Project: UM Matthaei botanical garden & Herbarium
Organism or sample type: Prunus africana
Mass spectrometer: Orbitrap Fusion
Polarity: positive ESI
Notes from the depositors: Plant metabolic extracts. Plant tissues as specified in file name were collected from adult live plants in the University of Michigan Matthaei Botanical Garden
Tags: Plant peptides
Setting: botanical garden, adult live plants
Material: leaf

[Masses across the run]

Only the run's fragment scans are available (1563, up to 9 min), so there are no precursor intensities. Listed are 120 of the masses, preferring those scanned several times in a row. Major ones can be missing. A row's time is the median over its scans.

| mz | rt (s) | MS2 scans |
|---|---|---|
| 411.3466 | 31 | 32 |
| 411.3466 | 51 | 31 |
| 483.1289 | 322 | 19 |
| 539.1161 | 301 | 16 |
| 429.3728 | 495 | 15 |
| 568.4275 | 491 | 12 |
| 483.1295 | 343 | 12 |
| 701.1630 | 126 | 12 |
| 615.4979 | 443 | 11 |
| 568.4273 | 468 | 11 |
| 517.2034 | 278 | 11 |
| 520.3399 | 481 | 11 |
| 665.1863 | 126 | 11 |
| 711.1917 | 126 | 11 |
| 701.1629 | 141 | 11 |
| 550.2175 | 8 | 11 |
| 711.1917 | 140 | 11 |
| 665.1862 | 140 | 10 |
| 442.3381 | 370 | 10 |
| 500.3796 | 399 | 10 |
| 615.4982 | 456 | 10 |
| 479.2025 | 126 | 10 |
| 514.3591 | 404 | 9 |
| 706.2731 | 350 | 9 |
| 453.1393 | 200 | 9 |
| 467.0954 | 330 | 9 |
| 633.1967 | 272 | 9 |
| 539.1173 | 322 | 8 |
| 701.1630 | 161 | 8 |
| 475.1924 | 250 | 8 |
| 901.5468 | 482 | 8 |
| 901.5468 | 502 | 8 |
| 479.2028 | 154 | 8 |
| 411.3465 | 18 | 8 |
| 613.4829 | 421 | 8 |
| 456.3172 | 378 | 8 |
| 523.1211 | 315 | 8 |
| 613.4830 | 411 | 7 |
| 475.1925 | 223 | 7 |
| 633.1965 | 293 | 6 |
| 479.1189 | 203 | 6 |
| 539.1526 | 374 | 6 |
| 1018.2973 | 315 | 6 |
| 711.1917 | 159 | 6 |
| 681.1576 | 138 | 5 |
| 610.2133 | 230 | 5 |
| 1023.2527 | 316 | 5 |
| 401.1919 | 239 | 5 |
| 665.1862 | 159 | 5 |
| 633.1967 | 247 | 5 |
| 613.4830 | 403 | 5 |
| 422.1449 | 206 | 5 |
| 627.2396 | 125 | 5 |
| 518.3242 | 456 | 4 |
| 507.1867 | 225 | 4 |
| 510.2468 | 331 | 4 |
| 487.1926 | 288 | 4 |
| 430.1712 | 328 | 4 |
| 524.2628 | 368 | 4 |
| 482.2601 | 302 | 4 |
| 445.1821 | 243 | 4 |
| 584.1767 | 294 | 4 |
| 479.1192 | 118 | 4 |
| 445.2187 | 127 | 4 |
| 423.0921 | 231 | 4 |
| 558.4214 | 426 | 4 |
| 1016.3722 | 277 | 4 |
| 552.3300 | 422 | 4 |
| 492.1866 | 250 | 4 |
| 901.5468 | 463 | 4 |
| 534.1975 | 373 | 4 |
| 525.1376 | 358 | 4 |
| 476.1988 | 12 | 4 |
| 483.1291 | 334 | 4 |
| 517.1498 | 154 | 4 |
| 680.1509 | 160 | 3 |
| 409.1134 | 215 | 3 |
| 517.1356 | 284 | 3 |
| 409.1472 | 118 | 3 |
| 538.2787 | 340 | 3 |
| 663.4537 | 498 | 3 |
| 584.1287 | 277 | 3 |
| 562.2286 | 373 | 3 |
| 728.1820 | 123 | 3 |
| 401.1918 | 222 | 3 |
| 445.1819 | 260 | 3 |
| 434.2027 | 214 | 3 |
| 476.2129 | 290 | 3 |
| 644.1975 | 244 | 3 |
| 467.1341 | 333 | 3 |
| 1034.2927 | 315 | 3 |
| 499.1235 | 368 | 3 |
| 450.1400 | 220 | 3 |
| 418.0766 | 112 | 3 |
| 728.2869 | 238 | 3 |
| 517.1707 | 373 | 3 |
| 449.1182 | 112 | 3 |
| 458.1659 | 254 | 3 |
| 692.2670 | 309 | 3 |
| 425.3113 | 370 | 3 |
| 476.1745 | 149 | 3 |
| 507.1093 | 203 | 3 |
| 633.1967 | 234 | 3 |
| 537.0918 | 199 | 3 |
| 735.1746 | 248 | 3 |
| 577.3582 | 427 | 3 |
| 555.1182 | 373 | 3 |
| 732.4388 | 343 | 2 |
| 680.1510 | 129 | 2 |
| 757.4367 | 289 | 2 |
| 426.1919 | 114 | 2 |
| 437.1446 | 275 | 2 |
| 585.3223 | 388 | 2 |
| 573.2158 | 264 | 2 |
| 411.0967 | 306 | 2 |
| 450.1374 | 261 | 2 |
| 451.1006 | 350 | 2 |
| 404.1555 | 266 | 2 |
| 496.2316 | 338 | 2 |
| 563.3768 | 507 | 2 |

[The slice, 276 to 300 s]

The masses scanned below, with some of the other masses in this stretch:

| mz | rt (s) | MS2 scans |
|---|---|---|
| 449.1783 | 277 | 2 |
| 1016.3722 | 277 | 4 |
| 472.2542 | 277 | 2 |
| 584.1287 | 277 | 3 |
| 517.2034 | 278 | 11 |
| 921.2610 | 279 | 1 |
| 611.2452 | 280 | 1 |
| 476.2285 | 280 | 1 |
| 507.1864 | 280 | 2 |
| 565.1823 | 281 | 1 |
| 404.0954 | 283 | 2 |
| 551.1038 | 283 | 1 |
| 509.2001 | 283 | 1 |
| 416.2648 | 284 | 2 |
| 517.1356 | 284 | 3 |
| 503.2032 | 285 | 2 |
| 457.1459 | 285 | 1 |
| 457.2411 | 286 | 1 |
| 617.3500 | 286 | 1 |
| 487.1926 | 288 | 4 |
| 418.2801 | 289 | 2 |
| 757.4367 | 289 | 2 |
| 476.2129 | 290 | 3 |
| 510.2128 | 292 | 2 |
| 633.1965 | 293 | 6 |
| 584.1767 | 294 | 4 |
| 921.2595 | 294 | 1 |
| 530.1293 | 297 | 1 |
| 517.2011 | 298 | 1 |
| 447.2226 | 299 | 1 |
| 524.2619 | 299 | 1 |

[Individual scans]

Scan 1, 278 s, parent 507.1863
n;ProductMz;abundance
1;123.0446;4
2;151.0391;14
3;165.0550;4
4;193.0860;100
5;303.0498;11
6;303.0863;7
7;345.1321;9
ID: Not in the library, but it fragments like Catechin 3-O-glucose (OCC1OC(OC2Cc3c(O)cc(O)cc3OC2c2ccc(O)c(O)c2)C(O)C(O)C1O) offset by +54.0470 = +C4H6. So [M+H]+ of C25H30O11. The formula is firmer than the structure.
Peak formulas, by exact mass: 123.0446 = C7H7O2+ | 151.0391 = C8H7O3+ | 165.0550 = C9H9O3+ | 193.0860 = C11H13O3+

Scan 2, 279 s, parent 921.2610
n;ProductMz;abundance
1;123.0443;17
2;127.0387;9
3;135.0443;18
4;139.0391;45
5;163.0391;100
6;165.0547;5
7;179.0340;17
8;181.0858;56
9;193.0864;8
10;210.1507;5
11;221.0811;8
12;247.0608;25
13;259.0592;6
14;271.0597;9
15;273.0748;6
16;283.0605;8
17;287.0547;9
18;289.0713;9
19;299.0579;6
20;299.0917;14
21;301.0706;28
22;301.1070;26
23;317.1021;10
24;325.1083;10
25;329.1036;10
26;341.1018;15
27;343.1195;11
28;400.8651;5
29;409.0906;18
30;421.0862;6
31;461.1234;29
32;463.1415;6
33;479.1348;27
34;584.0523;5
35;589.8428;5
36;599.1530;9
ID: Fragments with one fitting formula: 139.0391 C7H7O3+, 123.0443 C7H7O2+. Formula: undetermined. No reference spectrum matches.

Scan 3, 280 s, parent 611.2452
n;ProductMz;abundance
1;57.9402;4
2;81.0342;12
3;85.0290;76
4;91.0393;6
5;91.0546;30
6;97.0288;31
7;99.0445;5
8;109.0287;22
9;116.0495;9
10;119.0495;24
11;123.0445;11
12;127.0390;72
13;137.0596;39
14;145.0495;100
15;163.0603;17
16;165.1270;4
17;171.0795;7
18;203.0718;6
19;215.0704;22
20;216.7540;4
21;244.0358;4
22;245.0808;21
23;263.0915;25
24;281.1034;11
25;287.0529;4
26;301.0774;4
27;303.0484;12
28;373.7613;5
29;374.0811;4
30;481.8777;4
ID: Fragments with one fitting formula: 163.0603 C6H11O5+, 145.0495 C6H9O4+, 127.0390 C6H7O3+, 123.0445 C7H7O2+, 116.0495 C8H6N+, 109.0287 C6H5O2+, 97.0288 C5H5O2+, 91.0546 C7H7+, 91.0393 C3H7O3+, 85.0290 C4H5O2+. Formula: undetermined. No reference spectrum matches.

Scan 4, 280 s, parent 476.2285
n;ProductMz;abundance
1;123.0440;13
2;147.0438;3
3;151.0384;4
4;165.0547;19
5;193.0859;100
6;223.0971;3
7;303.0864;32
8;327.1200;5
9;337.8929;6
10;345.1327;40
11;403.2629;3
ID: Tentative composition C25H34NO8+. This scan alone may not settle the call.
Peak formulas, by exact mass: 123.0440 = C7H7O2+ | 151.0384 = C8H7O3+ | 165.0547 = C9H9O3+ | 193.0859 = C11H13O3+ | 303.0864 = C16H15O6+ (C9H19NO2 lost)

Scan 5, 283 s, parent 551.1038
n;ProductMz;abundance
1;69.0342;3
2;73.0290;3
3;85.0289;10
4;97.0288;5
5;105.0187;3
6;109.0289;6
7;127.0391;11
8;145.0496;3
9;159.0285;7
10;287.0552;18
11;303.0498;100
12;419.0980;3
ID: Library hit: Quercetin 3-O-malonylglucoside; C24H22O15; [M+H]+; O=C(O)CC(=O)OCC1OC(Oc2c(-c3ccc(O)c(O)c3)oc3cc(O)cc(O)c3c2=O)C(O)C(O)C1O. A positional isomer or stereoisomer could give the same spectrum. (Phenylpropanoids and polyketides > Flavonoids).
Peak formulas, by exact mass: 69.0342 = C4H5O+ | 73.0290 = C3H5O2+ | 85.0289 = C4H5O2+ | 97.0288 = C5H5O2+ | 105.0187 = C3H5O4+ | 109.0289 = C6H5O2+ | 127.0391 = C6H7O3+ | 145.0496 = C6H9O4+ | 159.0285 = C6H7O5+ | 303.0498 = C15H11O7+

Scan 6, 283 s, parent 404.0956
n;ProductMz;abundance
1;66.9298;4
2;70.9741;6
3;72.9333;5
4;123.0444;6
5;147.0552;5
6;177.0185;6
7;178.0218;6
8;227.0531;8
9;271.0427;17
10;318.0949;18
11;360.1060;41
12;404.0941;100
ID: Ion C17H19NNaO9+, likely [M+Na]+ of C17H19NO9; structure open. Likely class: Organooxygen compounds.
Peak formulas, by exact mass: 123.0444 = C7H7O2+ | 177.0185 = C9H5O4+ | 227.0531 = C8H12NaO6+ (C9H7NO3 lost) | 271.0427 = C9H12NaO8+ (C8H7NO lost) | 318.0949 = C14H17NNaO6+ (C3H2O3 lost) | 360.1060 = C16H19NNaO7+ (CO2 lost) | 404.0941 = precursor

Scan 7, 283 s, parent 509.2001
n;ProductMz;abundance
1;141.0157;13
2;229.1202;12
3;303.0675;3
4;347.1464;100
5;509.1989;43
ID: Tentative composition C23H34NaO11+.
Peak formulas, by exact mass: 141.0157 = C4H6NaO4+ | 229.1202 = C13H18NaO2+ | 347.1464 = C17H24NaO6+ (C6H10O5 lost) | 509.1989 = precursor

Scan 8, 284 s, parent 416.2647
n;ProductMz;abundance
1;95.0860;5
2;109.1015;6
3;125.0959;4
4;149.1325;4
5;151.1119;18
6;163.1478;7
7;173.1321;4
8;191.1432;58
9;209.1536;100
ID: Ion C21H38NO7+, likely [M+NH4]+ of C21H34O7; structure open.
Peak formulas, by exact mass: 95.0860 = C7H11+ | 109.1015 = C8H13+ | 151.1119 = C10H15O+ | 163.1478 = C12H19+ | 173.1321 = C13H17+ | 191.1432 = C13H19O+ | 209.1536 = C13H21O2+

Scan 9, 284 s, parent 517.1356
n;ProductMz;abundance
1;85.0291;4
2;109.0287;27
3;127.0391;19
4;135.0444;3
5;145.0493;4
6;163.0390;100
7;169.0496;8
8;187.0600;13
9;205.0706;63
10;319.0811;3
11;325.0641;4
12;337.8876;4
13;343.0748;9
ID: Ion C25H25O12+, likely [M+H]+ of C25H24O12; structure open.
Peak formulas, by exact mass: 109.0287 = C6H5O2+ | 127.0391 = C6H7O3+ | 163.0390 = C9H7O3+ | 169.0496 = C8H9O4+ | 187.0600 = C8H11O5+ | 205.0706 = C8H13O6+

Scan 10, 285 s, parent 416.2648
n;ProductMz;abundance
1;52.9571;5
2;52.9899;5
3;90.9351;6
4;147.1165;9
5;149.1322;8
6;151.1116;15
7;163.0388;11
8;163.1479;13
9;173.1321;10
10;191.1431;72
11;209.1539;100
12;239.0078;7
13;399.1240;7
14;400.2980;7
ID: Ion C21H38NO7+, likely [M+NH4]+ of C21H34O7; structure open.
Peak formulas, by exact mass: 147.1165 = C11H15+ | 149.1322 = C11H17+ | 151.1116 = C10H15O+ | 163.0388 = C9H7O3+ | 163.1479 = C12H19+ | 173.1321 = C13H17+ | 191.1431 = C13H19O+ | 209.1539 = C13H21O2+

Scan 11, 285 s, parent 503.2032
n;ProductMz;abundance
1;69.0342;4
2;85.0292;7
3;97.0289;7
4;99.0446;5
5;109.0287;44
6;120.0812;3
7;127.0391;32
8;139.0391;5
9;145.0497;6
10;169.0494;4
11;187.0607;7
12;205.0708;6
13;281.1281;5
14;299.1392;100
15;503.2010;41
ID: Fragments with one fitting formula: 145.0497 C6H9O4+, 127.0391 C6H7O3+, 109.0287 C6H5O2+, 99.0446 C5H7O2+, 97.0289 C5H5O2+. Ranked ion formulas (unconfirmed): C25H31N2O9+ 0.16. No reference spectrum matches.

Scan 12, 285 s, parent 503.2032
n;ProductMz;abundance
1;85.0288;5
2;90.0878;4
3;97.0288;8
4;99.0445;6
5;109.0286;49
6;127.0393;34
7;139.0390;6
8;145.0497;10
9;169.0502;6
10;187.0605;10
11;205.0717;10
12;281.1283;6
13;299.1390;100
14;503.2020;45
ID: Fragments with one fitting formula: 169.0502 C8H9O4+, 145.0497 C6H9O4+, 139.0390 C7H7O3+, 127.0393 C6H7O3+, 109.0286 C6H5O2+, 99.0445 C5H7O2+, 97.0288 C5H5O2+. Ranked ion formulas (unconfirmed): C25H31N2O9+ 0.26. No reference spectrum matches.

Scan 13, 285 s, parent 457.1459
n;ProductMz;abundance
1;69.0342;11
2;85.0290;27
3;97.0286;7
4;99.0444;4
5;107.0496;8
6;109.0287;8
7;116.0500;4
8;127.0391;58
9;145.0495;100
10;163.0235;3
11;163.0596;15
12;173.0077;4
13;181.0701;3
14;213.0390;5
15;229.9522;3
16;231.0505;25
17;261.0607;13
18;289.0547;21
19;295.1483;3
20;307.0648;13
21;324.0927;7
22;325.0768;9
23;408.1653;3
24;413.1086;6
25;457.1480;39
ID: Fragments with one fitting formula: 127.0391 C6H7O3+, 109.0287 C6H5O2+, 107.0496 C7H7O+, 97.0286 C5H5O2+, 85.0290 C4H5O2+. Formula: undetermined. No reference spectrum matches.

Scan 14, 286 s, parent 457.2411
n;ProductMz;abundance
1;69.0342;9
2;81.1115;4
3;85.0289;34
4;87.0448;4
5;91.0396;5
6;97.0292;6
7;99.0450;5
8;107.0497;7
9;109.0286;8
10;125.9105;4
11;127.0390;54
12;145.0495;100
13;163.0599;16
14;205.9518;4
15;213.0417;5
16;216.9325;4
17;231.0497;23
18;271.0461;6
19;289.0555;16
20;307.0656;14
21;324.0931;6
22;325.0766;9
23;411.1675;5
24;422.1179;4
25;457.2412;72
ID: Fragments with one fitting formula: 145.0495 C6H9O4+, 127.0390 C6H7O3+, 109.0286 C6H5O2+, 107.0497 C7H7O+, 91.0396 C3H7O3+, 85.0289 C4H5O2+. Ranked ion formulas (unconfirmed): C21H38NaO9+ 0.11. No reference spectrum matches.

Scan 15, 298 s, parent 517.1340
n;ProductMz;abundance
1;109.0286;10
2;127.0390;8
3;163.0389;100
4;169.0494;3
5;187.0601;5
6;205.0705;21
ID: The ion is C25H25O12+.
Peak formulas, by exact mass: 109.0286 = C6H5O2+ | 127.0390 = C6H7O3+ | 163.0389 = C9H7O3+ | 187.0601 = C8H11O5+ | 205.0705 = C8H13O6+

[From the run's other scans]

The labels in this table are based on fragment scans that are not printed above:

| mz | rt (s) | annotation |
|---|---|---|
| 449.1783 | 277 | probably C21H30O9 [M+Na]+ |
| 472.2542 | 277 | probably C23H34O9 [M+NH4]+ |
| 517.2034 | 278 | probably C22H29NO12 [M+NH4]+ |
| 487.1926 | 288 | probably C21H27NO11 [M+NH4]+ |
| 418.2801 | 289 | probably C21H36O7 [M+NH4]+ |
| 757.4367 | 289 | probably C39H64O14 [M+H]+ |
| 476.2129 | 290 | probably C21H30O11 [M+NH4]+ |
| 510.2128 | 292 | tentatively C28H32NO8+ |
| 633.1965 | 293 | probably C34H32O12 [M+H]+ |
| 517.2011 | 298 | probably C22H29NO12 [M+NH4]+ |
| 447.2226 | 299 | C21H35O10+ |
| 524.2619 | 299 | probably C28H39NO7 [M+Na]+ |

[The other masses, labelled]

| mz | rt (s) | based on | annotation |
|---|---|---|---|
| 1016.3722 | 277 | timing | probably [2M+NH4]+ of the molecule that gives 517.2034 (C22H29NO12) |
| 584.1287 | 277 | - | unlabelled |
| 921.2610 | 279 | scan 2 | unlabelled |
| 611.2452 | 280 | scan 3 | unlabelled |
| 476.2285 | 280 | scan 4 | tentatively C25H34NO8+ |
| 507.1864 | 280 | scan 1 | probably C25H30O11 [M+H]+ |
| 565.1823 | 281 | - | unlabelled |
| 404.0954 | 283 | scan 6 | probably C17H19NO9 [M+Na]+ |
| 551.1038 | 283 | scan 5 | putatively Quercetin 3-O-malonylglucoside or an isomer, C24H22O15 [M+H]+ |
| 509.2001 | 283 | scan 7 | tentatively C23H34NaO11+ |
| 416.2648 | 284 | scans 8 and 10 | probably C21H34O7 [M+NH4]+ |
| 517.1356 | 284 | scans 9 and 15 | probably C25H24O12 [M+H]+ |
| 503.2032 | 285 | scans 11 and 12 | unlabelled |
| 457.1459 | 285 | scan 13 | unlabelled |
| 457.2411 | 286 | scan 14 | unlabelled |
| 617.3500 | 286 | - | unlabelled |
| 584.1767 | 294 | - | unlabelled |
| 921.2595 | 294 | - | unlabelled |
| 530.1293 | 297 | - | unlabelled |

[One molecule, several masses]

- At 278 s, 2 masses probably come from one molecule, C22H29NO12: 517.2034 [M+NH4]+ and 1016.3722 [2M+NH4]+.